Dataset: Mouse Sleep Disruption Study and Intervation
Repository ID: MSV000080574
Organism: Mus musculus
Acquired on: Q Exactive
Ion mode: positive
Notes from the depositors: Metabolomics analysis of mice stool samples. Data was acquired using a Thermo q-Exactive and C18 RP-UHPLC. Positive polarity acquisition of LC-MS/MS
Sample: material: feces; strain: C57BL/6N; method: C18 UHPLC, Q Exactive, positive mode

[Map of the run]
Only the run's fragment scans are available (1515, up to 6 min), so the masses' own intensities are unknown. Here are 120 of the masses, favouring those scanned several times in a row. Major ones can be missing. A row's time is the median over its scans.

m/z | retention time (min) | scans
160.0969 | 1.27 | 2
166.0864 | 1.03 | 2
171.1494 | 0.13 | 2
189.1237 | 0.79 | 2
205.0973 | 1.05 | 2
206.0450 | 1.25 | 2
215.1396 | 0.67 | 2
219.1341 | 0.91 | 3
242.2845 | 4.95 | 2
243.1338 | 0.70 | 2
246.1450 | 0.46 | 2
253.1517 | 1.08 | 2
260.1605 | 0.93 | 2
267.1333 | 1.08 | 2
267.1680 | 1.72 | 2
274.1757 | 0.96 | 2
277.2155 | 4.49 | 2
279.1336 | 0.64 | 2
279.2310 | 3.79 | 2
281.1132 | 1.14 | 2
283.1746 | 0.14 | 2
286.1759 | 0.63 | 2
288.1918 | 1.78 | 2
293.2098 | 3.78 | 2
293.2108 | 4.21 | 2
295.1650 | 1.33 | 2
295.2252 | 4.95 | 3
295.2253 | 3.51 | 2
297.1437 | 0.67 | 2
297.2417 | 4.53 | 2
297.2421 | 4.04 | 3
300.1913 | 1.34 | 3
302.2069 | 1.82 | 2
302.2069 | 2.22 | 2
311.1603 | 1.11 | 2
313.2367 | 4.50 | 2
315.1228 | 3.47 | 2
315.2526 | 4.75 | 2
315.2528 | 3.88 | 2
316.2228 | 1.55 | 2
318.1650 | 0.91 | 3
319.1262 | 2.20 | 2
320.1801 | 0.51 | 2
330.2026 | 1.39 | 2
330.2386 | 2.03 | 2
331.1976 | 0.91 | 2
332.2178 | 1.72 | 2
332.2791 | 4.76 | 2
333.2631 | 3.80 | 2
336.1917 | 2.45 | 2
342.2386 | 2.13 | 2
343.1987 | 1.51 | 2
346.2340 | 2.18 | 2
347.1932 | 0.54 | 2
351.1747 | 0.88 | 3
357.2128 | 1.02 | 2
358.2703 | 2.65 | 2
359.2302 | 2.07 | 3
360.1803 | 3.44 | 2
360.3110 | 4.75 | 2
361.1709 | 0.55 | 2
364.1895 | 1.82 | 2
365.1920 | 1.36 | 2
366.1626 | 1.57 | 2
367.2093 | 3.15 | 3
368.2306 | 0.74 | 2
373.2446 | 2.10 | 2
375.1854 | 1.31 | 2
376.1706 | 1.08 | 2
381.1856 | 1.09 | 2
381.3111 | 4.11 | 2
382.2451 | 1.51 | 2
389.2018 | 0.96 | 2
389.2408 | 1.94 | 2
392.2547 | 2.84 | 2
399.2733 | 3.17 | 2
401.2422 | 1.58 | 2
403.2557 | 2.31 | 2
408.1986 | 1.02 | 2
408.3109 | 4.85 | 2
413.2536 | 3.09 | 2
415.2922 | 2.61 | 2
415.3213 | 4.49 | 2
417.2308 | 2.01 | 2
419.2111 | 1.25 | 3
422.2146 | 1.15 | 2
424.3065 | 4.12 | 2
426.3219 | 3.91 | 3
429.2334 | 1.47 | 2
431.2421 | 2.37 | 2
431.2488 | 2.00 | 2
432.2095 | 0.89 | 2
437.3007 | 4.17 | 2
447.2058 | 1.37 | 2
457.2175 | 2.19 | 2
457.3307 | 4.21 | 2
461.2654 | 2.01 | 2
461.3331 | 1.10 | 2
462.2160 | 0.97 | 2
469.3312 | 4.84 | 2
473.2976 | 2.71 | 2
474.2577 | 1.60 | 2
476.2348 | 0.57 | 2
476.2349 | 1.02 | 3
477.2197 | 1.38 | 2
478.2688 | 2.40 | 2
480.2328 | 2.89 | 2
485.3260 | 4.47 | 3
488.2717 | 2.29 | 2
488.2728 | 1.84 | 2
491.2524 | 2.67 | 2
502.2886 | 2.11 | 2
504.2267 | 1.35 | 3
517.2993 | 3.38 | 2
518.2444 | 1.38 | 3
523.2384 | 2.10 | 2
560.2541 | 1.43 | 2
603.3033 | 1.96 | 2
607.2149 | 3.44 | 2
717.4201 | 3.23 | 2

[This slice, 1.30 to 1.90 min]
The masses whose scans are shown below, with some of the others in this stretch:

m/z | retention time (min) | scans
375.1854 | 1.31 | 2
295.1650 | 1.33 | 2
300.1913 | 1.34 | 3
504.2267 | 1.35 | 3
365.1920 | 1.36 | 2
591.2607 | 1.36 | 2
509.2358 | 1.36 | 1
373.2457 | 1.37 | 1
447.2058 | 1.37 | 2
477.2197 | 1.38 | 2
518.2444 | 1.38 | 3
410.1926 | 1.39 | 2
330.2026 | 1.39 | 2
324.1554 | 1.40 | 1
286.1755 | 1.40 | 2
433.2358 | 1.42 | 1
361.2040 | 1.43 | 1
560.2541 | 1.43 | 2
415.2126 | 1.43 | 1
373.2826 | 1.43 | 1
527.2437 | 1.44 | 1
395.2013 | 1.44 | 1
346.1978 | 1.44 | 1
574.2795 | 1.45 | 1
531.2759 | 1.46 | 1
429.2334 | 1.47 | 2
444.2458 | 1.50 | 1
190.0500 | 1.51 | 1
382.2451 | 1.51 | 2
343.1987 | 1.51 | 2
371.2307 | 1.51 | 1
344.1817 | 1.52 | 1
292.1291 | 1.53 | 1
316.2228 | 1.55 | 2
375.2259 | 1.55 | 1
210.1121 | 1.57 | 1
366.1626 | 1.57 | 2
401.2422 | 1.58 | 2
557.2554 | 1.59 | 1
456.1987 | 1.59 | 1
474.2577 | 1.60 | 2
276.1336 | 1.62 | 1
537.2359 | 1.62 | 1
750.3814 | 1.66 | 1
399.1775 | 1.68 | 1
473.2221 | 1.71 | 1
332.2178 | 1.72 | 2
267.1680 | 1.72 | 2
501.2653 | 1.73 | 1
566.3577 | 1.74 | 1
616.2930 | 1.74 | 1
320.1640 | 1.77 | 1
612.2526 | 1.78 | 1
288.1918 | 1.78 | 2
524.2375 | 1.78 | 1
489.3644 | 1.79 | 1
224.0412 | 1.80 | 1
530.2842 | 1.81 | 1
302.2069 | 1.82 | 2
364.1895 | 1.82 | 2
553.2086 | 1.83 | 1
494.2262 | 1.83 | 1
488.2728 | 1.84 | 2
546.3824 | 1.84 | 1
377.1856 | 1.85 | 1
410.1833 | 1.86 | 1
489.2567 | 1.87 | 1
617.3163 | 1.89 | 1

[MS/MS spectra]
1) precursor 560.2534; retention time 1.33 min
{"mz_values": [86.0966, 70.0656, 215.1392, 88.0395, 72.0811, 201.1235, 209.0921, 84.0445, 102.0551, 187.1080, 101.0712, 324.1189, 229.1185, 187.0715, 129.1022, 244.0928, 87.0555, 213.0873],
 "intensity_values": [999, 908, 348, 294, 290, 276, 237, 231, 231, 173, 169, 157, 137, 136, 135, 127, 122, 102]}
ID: Tentative composition C23H38N5O11+.
Peak formulas, by exact mass: 324.1189 C14H18N3O6+; 244.0928 C9H14N3O5+; 229.1185 C10H17N2O4+; 215.1392 C10H19N2O3+; 213.0873 C9H13N2O4+; 209.0921 C10H13N2O3+; 201.1235 C9H17N2O3+; 187.1080 C8H15N2O3+; 187.0715 C7H11N2O4+; 129.1022 C6H13N2O+; 102.0551 C4H8NO2+; 101.0712 C4H9N2O+; 88.0395 C3H6NO2+; 87.0555 C3H7N2O+; 86.0966 C5H12N+; 84.0445 C4H6NO+; 72.0811 C4H10N+; 70.0656 C4H8N+

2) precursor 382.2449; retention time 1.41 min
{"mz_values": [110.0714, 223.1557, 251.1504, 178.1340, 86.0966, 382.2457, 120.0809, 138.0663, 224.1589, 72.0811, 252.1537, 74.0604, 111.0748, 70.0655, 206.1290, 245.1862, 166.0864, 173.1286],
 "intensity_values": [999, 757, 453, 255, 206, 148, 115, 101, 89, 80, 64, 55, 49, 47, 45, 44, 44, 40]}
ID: Likely formula C18H31N5O4 ([M+H]+, ion C18H32N5O4+). Class: Polypeptides.
Peak formulas, by exact mass: 382.2457 C18H32N5O4+ (precursor); 251.1504 C12H19N4O2+ loss of C6H13NO2; 245.1862 C12H25N2O3+ loss of C6H7N3O; 223.1557 C11H19N4O+ loss of C7H13NO3; 206.1290 C11H16N3O+ loss of C7H16N2O3; 178.1340 C10H16N3+; 173.1286 C8H17N2O2+; 166.0864 C9H12NO2+; 138.0663 C6H8N3O+; 110.0714 C5H8N3+; 86.0966 C5H12N+; 74.0604 C3H8NO+; 72.0811 C4H10N+; 70.0655 C4H8N+
Possible structures for C18H31N5O4 [M+H]+ (probability): CC(C)CC(NC(=O)C(CC(C)C)NC(=O)C(N)Cc1cnc[nH]1)C(=O)O 0.16; CCC(C)C(NC(=O)C(CC(C)C)NC(=O)C(N)Cc1cnc[nH]1)C(=O)O 0.08; CCC(C)C(NC(=O)C(NC(=O)C(N)Cc1cnc[nH]1)C(C)CC)C(=O)O 0.08; CCC(C)C(NC(=O)C(N)Cc1cnc[nH]1)C(=O)NC(CC(C)C)C(=O)O 0.06; not listed 0.62

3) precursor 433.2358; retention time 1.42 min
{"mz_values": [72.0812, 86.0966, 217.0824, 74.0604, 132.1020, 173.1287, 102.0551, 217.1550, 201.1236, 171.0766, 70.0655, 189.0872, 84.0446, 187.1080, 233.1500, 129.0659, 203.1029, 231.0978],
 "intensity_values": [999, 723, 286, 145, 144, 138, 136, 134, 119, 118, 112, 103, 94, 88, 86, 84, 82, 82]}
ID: Fragments with one fitting formula: 129.0659 C5H9N2O2+, 102.0551 C4H8NO2+, 86.0966 C5H12N+, 84.0446 C4H6NO+, 74.0604 C3H8NO+, 72.0812 C4H10N+, 70.0655 C4H8N+. No confident formula. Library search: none.

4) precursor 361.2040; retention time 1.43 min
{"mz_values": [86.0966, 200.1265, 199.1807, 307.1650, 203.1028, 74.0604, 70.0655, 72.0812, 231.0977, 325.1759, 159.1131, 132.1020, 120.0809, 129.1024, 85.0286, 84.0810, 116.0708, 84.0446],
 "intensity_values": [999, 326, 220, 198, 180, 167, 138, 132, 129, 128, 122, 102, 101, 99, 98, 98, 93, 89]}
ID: Fragments with one fitting formula: 116.0708 C5H10NO2+, 86.0966 C5H12N+, 85.0286 C4H5O2+, 84.0810 C5H10N+, 84.0446 C4H6NO+, 74.0604 C3H8NO+, 72.0812 C4H10N+, 70.0655 C4H8N+. No confident formula. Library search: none.

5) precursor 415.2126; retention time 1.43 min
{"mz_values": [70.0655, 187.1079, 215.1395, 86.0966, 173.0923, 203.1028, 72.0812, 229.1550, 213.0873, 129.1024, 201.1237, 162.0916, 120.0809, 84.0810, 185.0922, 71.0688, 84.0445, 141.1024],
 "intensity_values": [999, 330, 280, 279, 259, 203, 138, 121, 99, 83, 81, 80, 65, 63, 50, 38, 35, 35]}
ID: Fragments with one fitting formula: 86.0966 C5H12N+, 84.0810 C5H10N+, 72.0812 C4H10N+, 70.0655 C4H8N+. No confident formula. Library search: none.

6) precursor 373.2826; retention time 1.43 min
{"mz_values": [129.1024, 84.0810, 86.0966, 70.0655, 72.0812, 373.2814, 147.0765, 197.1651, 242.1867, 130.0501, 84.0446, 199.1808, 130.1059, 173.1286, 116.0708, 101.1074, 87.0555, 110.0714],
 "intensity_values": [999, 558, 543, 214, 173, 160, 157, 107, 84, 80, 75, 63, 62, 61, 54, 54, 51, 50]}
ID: Tentatively Lys-Ile-Leu, CCC(C)C(NC(=O)C(N)CCCCN)C(=O)NC(CC(C)C)C(=O)O or a related isomer (C18H36N4O4, [M+H]+). Class: Polypeptides.
Peak formulas, by exact mass: 373.2814 C18H37N4O4+ (precursor); 242.1867 C12H24N3O2+ loss of C6H13NO2; 199.1808 C11H23N2O+ loss of C7H14N2O3; 197.1651 C11H21N2O+ loss of C7H16N2O3; 173.1286 C8H17N2O2+; 147.0765 C5H11N2O3+; 130.0501 C5H8NO3+; 129.1024 C6H13N2O+; 116.0708 C5H10NO2+; 110.0714 C5H8N3+; 101.1074 C5H13N2+; 87.0555 C3H7N2O+; 86.0966 C5H12N+; 84.0810 C5H10N+; 84.0446 C4H6NO+; 72.0812 C4H10N+; 70.0655 C4H8N+

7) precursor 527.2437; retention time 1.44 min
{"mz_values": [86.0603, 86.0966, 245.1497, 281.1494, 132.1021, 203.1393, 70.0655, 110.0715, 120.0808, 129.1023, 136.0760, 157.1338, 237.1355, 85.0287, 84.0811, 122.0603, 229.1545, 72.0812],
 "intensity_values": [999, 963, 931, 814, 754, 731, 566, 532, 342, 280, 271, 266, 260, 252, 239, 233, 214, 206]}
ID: Precursor loses C12H20O10 to 203.1393. Fragments with one fitting formula: 136.0760 C8H10NO+, 122.0603 C7H8NO+, 86.0966 C5H12N+, 86.0603 C4H8NO+, 85.0287 C4H5O2+, 84.0811 C5H10N+, 72.0812 C4H10N+, 70.0655 C4H8N+. No confident formula. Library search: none.

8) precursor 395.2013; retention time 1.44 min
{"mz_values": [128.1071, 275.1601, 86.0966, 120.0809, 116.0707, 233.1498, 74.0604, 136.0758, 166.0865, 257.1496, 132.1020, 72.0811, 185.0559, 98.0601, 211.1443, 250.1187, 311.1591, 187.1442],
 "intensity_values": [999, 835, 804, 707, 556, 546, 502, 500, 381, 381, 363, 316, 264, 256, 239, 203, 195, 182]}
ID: Tentative composition C16H31N2O9+.
Peak formulas, by exact mass: 311.1591 C15H23N2O5+; 275.1601 C12H23N2O5+ loss of C4H8O4; 257.1496 C12H21N2O4+ loss of C4H10O5; 250.1187 C14H18O4+•; 233.1498 C10H21N2O4+ loss of C6H10O5; 211.1443 C11H19N2O2+ loss of C5H12O7; 187.1442 C9H19N2O2+; 185.0559 C7H9N2O4+; 166.0865 C9H12NO2+; 136.0758 C8H10NO+; 132.1020 C6H14NO2+; 128.1071 C7H14NO+; 116.0707 C5H10NO2+; 98.0601 C5H8NO+; 86.0966 C5H12N+; 74.0604 C3H8NO+; 72.0811 C4H10N+

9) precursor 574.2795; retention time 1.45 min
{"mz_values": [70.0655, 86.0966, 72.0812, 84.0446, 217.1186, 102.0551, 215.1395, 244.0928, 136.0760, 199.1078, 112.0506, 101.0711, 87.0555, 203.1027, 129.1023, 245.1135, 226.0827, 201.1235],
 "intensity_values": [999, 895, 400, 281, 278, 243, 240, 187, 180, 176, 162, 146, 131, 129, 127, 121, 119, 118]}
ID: Fragments with one fitting formula: 136.0760 C8H10NO+, 102.0551 C4H8NO2+, 101.0711 C4H9N2O+, 87.0555 C3H7N2O+, 86.0966 C5H12N+, 84.0446 C4H6NO+, 72.0812 C4H10N+, 70.0655 C4H8N+. No confident formula. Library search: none.

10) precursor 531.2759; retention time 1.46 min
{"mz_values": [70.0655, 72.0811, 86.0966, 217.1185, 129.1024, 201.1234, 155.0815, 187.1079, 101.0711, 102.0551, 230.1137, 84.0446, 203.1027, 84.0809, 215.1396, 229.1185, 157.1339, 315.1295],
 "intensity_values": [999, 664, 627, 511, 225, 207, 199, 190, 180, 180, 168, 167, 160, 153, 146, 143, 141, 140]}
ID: Likely formula C22H38N6O9 ([M+H]+, ion C22H39N6O9+). Class: Polypeptides. A better scan would help confirm this.
Peak formulas, by exact mass: 315.1295 C12H19N4O6+; 230.1137 C9H16N3O4+; 215.1396 C10H19N2O3+; 203.1027 C8H15N2O4+; 201.1234 C9H17N2O3+; 187.1079 C8H15N2O3+; 157.1339 C8H17N2O+; 155.0815 C7H11N2O2+; 129.1024 C6H13N2O+; 102.0551 C4H8NO2+; 101.0711 C4H9N2O+; 86.0966 C5H12N+; 84.0809 C5H10N+; 84.0446 C4H6NO+; 72.0811 C4H10N+; 70.0655 C4H8N+

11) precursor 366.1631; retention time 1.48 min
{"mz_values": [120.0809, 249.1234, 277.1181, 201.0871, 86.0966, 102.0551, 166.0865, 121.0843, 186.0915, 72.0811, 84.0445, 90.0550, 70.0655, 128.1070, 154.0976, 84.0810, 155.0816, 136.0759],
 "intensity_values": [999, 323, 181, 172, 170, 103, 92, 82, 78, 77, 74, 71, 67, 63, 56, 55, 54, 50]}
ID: Tentatively Asp-Pro-Ile, CCC(C)C(NC(=O)C1CCCN1C(=O)C(N)CC(=O)O)C(=O)O or a related isomer (C15H25N3O6, [M+Na]+). Another ion of the same compound would help confirm this.
Peak formulas, by exact mass: 277.1181 C14H17N2O4+; 249.1234 C13H17N2O3+; 201.0871 C8H13N2O4+ loss of C7H12NNaO2; 186.0915 C12H12NO+; 166.0865 C9H12NO2+; 155.0816 C7H11N2O2+; 154.0976 C7H12N3O+; 136.0759 C8H10NO+; 128.1070 C7H14NO+; 102.0551 C4H8NO2+; 90.0550 C3H8NO2+; 86.0966 C5H12N+; 84.0810 C5H10N+; 84.0445 C4H6NO+; 72.0811 C4H10N+; 70.0655 C4H8N+

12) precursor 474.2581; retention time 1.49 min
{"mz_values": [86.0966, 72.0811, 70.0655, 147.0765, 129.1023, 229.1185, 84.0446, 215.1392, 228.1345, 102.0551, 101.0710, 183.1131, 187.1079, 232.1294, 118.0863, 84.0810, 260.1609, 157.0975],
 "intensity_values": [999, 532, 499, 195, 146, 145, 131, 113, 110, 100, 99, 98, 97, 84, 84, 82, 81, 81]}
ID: Tentative composition C20H36N5O8+. A better scan would help confirm this.
Peak formulas, by exact mass: 260.1609 C11H22N3O4+; 232.1294 C9H18N3O4+; 229.1185 C10H17N2O4+; 228.1345 C10H18N3O3+; 215.1392 C10H19N2O3+; 187.1079 C8H15N2O3+; 183.1131 C9H15N2O2+; 157.0975 C7H13N2O2+; 147.0765 C5H11N2O3+; 129.1023 C6H13N2O+; 118.0863 C5H12NO2+; 102.0551 C4H8NO2+; 101.0710 C4H9N2O+; 86.0966 C5H12N+; 84.0810 C5H10N+; 84.0446 C4H6NO+; 72.0811 C4H10N+; 70.0655 C4H8N+

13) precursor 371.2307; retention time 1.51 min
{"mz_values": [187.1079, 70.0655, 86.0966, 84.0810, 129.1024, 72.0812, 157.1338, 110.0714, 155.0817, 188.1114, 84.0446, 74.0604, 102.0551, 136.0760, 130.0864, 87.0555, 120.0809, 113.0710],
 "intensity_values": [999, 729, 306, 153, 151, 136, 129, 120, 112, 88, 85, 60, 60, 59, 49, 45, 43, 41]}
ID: Fragments with one fitting formula: 136.0760 C8H10NO+, 102.0551 C4H8NO2+, 86.0966 C5H12N+, 84.0810 C5H10N+, 84.0446 C4H6NO+, 74.0604 C3H8NO+, 72.0812 C4H10N+, 70.0655 C4H8N+. Tentative formulas, best first: C22H31N2O3+ 0.11. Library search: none.

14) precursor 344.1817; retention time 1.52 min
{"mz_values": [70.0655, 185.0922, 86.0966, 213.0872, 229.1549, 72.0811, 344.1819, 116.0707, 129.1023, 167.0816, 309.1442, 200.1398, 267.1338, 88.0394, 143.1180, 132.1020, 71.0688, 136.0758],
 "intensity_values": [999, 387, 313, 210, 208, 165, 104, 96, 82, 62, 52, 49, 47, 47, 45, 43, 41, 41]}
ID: Comes out with scan 11, and the two masses fit one molecule, C15H25N3O6, as [M+Na]+ there and [M+H]+ here. Tentatively Asp-Pro-Ile, CCC(C)C(NC(=O)C1CCCN1C(=O)C(N)CC(=O)O)C(=O)O or a related isomer (C15H25N3O6, [M+H]+).
Peak formulas, by exact mass: 344.1819 C15H26N3O6+ (precursor); 309.1442 C15H21N2O5+ loss of H2O + NH3; 267.1338 C13H19N2O4+ loss of C2H7NO2; 229.1549 C11H21N2O3+ loss of C4H5NO3; 213.0872 C9H13N2O4+ loss of C6H13NO2; 200.1398 C9H18N3O2+ loss of C6H8O4; 185.0922 C8H13N2O3+ loss of C7H13NO3; 167.0816 C8H11N2O2+ loss of C7H15NO4; 143.1180 C7H15N2O+; 136.0758 C8H10NO+; 132.1020 C6H14NO2+; 129.1023 C6H13N2O+; 116.0707 C5H10NO2+; 88.0394 C3H6NO2+; 86.0966 C5H12N+; 72.0811 C4H10N+; 70.0655 C4H8N+
Possible structures for C15H25N3O6 [M+H]+ (probability): Asp-Pro-Ile, CCC(C)C(NC(=O)C1CCCN1C(=O)C(N)CC(=O)O)C(=O)O 0.24; Asp-Pro-Leu, CC(C)CC(NC(=O)C1CCCN1C(=O)C(N)CC(=O)O)C(=O)O 0.16; not listed 0.60

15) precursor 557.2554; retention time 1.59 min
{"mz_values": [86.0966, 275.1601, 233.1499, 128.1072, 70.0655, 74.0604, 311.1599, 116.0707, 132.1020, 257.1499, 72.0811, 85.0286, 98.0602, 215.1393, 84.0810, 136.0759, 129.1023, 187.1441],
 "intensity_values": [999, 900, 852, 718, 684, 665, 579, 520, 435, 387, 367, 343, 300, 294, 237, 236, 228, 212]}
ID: Precursor loses C12H20O10 to 233.1499. Fragments with one fitting formula: 116.0707 C5H10NO2+, 86.0966 C5H12N+, 85.0286 C4H5O2+, 84.0810 C5H10N+, 74.0604 C3H8NO+, 72.0811 C4H10N+, 70.0655 C4H8N+. No confident formula. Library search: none.

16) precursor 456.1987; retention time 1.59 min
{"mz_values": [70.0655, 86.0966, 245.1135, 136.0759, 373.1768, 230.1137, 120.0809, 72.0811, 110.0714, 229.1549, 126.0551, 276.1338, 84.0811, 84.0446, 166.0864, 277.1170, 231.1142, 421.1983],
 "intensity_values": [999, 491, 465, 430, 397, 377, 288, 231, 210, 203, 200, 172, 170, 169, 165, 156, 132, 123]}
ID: Precursor loses C6H12O6 to 276.1338. Fragments with one fitting formula: 86.0966 C5H12N+, 84.0811 C5H10N+, 84.0446 C4H6NO+, 72.0811 C4H10N+, 70.0655 C4H8N+. Tentative formulas, best first: C20H30N3O9+ 0.11; C21H34N3O4S2+ 0.08. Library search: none.

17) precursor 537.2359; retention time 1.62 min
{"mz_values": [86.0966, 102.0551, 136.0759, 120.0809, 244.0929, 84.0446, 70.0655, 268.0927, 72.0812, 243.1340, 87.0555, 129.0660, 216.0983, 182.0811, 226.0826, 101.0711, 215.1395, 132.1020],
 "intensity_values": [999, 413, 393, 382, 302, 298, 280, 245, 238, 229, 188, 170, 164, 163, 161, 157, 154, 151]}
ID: Fragments with one fitting formula: 129.0660 C5H9N2O2+, 102.0551 C4H8NO2+, 101.0711 C4H9N2O+, 87.0555 C3H7N2O+, 86.0966 C5H12N+, 84.0446 C4H6NO+, 72.0812 C4H10N+, 70.0655 C4H8N+. No confident formula. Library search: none.

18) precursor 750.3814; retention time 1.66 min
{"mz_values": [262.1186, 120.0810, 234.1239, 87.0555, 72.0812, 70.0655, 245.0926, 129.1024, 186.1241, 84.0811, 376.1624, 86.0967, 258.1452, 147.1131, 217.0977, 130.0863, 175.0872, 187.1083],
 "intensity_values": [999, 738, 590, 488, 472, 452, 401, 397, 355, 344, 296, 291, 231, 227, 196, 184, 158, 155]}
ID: Fragments with one fitting formula: 87.0555 C3H7N2O+, 86.0967 C5H12N+, 84.0811 C5H10N+, 72.0812 C4H10N+, 70.0655 C4H8N+. No confident formula. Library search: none.

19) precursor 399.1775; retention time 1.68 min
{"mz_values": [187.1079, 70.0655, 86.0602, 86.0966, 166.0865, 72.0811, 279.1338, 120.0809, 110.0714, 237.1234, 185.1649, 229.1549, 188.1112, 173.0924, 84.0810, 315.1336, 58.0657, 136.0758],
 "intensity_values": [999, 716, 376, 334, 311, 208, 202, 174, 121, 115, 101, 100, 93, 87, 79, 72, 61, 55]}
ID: Likely formula C18H26N2O8 ([M+H]+, ion C18H27N2O8+).
Peak formulas, by exact mass: 315.1336 C17H19N2O4+; 279.1338 C14H19N2O4+ loss of C4H8O4; 237.1234 C12H17N2O3+ loss of C6H10O5; 229.1549 C11H21N2O3+ loss of C7H6O5; 187.1079 C8H15N2O3+; 185.1649 C10H21N2O+; 173.0924 C7H13N2O3+; 166.0865 C9H12NO2+; 136.0758 C8H10NO+; 86.0966 C5H12N+; 86.0602 C4H8NO+; 84.0810 C5H10N+; 72.0811 C4H10N+; 70.0655 C4H8N+; 58.0657 C3H8N+
Possible structures for C18H26N2O8 [M+H]+ (probability): CC(NC1OC(CO)C(O)C(O)C1O)C(=O)NC(Cc1ccccc1)C(=O)O (in silico) 0.12; not listed 0.88

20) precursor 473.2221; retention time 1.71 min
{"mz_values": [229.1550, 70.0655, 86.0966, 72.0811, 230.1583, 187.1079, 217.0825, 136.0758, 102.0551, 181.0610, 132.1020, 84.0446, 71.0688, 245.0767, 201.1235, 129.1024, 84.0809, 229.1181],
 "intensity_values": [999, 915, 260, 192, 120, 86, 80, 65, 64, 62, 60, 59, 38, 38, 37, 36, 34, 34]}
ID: Tentative composition C20H33N4O9+. A better scan would help confirm this.
Peak formulas, by exact mass: 229.1550 C11H21N2O3+; 217.0825 C8H13N2O5+; 187.1079 C8H15N2O3+; 181.0610 C8H9N2O3+; 136.0758 C8H10NO+; 132.1020 C6H14NO2+; 102.0551 C4H8NO2+; 86.0966 C5H12N+; 84.0446 C4H6NO+; 72.0811 C4H10N+; 70.0655 C4H8N+

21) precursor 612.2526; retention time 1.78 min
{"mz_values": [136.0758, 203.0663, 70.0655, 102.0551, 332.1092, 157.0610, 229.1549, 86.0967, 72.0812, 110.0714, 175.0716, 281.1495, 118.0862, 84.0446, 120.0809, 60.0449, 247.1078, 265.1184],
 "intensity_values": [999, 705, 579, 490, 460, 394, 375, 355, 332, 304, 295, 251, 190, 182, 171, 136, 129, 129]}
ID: Tentative composition C26H38N5O12+.
Peak formulas, by exact mass: 281.1495 C14H21N2O4+; 265.1184 C13H17N2O4+; 247.1078 C13H15N2O3+; 229.1549 C11H21N2O3+; 203.0663 C7H11N2O5+; 175.0716 C6H11N2O4+; 157.0610 C6H9N2O3+; 136.0758 C8H10NO+; 118.0862 C5H12NO2+; 110.0714 C5H8N3+; 102.0551 C4H8NO2+; 86.0967 C5H12N+; 84.0446 C4H6NO+; 72.0812 C4H10N+; 70.0655 C4H8N+; 60.0449 C2H6NO+
Possible structures for C26H37N5O12 [M+H]+ (probability): CC(C)C(NC(=O)C(CO)NC(=O)C(CC(=O)O)NC(=O)C(N)CCC(=O)O)C(=O)NC(Cc1ccc(O)cc1)C(=O)O 0.34; not listed 0.66

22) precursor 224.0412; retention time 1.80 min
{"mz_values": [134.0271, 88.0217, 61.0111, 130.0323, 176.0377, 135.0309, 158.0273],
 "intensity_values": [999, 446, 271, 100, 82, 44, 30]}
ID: [M+H]+ of C7H13NO3S2; best candidate, uncertain: 2-acetamido-3-(methylsulfanylmethylsulfanyl)propanoic acid, CSCSCC(NC(C)=O)C(=O)O. Class: Carboxylic acids and derivatives.
Peak formulas, by exact mass: 176.0377 C6H10NO3S+ loss of CH4S; 134.0271 C4H8NO2S+ loss of C3H6OS; 130.0323 C5H8NOS+ loss of C2H6O2S; 88.0217 C3H6NS+ loss of C4H8O3S; 61.0111 C2H5S+ loss of C5H9NO3S
Possible structures for C7H13NO3S2 [M+H]+ (probability): 2-acetamido-3-(methylsulfanylmethylsulfanyl)propanoic acid, CSCSCC(NC(C)=O)C(=O)O 0.68; not listed 0.32

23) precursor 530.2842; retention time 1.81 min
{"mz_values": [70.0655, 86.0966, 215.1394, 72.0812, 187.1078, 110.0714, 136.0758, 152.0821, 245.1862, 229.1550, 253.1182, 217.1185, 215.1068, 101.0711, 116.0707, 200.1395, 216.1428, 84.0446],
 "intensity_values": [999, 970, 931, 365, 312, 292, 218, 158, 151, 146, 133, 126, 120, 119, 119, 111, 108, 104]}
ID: Likely formula C23H39N5O9 ([M+H]+, ion C23H40N5O9+). Class: Polypeptides. A better scan would help confirm this.
Peak formulas, by exact mass: 253.1182 C12H17N2O4+; 245.1862 C12H25N2O3+; 229.1550 C11H21N2O3+; 217.1185 C9H17N2O4+; 215.1394 C10H19N2O3+; 215.1068 C14H15O2+; 200.1395 C9H18N3O2+; 187.1078 C8H15N2O3+; 152.0821 C7H10N3O+; 136.0758 C8H10NO+; 116.0707 C5H10NO2+; 110.0714 C5H8N3+; 101.0711 C4H9N2O+; 86.0966 C5H12N+; 84.0446 C4H6NO+; 72.0812 C4H10N+; 70.0655 C4H8N+

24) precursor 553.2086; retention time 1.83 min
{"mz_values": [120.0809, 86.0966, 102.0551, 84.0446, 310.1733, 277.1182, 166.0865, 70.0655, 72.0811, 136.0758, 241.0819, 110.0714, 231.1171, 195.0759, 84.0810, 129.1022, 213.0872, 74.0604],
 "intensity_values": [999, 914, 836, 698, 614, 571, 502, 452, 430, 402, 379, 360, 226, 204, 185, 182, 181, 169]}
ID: Fragments with one fitting formula: 102.0551 C4H8NO2+, 86.0966 C5H12N+, 84.0810 C5H10N+, 84.0446 C4H6NO+, 74.0604 C3H8NO+, 72.0811 C4H10N+, 70.0655 C4H8N+. No confident formula. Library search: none.

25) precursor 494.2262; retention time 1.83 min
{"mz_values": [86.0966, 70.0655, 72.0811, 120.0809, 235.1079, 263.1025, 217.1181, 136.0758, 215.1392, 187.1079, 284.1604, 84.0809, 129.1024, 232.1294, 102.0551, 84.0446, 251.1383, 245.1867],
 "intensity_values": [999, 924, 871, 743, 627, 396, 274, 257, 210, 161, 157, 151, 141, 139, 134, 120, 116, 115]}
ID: Fragments with one fitting formula: 102.0551 C4H8NO2+, 86.0966 C5H12N+, 84.0809 C5H10N+, 84.0446 C4H6NO+, 72.0811 C4H10N+, 70.0655 C4H8N+. No confident formula. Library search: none.

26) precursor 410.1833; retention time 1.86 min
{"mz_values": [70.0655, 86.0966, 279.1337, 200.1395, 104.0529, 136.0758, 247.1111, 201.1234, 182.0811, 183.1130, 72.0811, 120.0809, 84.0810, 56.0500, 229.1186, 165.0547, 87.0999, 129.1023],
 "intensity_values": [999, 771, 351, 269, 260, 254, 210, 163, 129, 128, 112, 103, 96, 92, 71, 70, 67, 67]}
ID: Fragments with one fitting formula: 86.0966 C5H12N+, 84.0810 C5H10N+, 72.0811 C4H10N+, 70.0655 C4H8N+, 56.0500 C3H6N+. No confident formula. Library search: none.

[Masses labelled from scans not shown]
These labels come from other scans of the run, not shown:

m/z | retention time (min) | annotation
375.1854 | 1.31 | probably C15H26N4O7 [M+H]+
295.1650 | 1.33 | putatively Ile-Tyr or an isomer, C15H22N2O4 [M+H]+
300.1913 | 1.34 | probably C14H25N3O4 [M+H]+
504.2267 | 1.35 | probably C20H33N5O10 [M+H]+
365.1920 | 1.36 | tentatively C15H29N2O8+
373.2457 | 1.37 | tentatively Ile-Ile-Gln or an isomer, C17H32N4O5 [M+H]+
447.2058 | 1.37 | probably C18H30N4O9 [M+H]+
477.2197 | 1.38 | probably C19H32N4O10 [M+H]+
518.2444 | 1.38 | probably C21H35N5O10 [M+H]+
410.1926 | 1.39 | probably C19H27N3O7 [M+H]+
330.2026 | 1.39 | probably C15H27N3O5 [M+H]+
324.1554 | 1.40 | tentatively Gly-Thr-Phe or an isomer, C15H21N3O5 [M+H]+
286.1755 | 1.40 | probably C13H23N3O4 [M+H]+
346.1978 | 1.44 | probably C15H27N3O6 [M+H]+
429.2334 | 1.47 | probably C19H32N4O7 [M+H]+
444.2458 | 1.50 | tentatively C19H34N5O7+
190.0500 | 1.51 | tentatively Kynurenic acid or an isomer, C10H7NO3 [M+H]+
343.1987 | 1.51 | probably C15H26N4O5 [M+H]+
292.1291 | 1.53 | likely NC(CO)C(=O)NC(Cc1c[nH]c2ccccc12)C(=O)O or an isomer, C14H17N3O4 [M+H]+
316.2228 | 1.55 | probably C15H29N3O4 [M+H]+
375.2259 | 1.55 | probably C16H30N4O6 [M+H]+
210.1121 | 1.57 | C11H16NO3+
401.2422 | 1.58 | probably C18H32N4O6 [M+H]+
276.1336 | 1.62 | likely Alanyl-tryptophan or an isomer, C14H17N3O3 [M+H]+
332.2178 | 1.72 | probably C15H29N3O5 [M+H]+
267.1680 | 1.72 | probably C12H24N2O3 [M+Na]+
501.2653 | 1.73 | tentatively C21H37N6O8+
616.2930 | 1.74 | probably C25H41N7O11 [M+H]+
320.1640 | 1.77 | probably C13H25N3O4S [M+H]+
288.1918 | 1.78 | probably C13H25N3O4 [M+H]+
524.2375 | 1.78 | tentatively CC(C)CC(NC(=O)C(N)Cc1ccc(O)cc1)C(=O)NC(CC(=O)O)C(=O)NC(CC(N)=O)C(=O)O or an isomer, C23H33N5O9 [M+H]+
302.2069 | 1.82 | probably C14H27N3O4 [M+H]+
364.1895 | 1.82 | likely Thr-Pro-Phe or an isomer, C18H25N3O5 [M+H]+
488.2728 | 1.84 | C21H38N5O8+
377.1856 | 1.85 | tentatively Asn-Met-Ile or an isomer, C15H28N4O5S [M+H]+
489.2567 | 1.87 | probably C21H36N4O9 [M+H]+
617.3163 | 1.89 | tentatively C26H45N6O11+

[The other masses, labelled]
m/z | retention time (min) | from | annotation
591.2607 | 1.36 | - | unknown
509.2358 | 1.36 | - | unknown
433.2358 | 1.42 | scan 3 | unknown
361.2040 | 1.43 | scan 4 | unknown
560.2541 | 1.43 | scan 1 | tentatively C23H38N5O11+
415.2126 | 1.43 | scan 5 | unknown
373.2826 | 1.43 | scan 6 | tentatively Lys-Ile-Leu or an isomer, C18H36N4O4 [M+H]+
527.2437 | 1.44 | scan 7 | unknown
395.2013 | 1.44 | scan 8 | tentatively C16H31N2O9+
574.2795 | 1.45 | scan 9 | unknown
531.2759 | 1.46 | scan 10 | probably C22H38N6O9 [M+H]+
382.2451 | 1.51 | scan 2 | probably C18H31N5O4 [M+H]+
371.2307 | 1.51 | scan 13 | unknown
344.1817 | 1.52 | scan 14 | tentatively Asp-Pro-Ile or an isomer, C15H25N3O6 [M+H]+
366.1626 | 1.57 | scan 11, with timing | probably [M+Na]+ of the molecule that gives 344.1817 (tentatively Asp-Pro-Ile or an isomer)
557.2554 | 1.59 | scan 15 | unknown
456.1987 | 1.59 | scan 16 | unknown
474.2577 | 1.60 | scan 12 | tentatively C20H36N5O8+
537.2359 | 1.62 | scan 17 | unknown
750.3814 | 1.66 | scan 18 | unknown
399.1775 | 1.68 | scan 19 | probably C18H26N2O8 [M+H]+
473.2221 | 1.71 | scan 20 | tentatively C20H33N4O9+
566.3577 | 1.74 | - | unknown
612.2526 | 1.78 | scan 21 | tentatively C26H38N5O12+
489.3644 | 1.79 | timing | probably [2M+H]+ of the molecule that gives 267.1680 (C12H24N2O3)
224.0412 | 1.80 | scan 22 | tentatively 2-acetamido-3-(methylsulfanylmethylsulfanyl)propanoic acid, C7H13NO3S2 [M+H]+
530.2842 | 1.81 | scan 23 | probably C23H39N5O9 [M+H]+
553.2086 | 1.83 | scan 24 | unknown
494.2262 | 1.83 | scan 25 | unknown
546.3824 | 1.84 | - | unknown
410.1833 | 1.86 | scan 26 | unknown

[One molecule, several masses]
- At 1.52 min, 2 masses probably come from one molecule, tentatively Asp-Pro-Ile or an isomer (C15H25N3O6): 344.1817 [M+H]+ and 366.1626 [M+Na]+.
- At 1.72 min, 2 masses probably come from one molecule, C12H24N2O3: 267.1680 [M+Na]+ and 489.3644 [2M+H]+.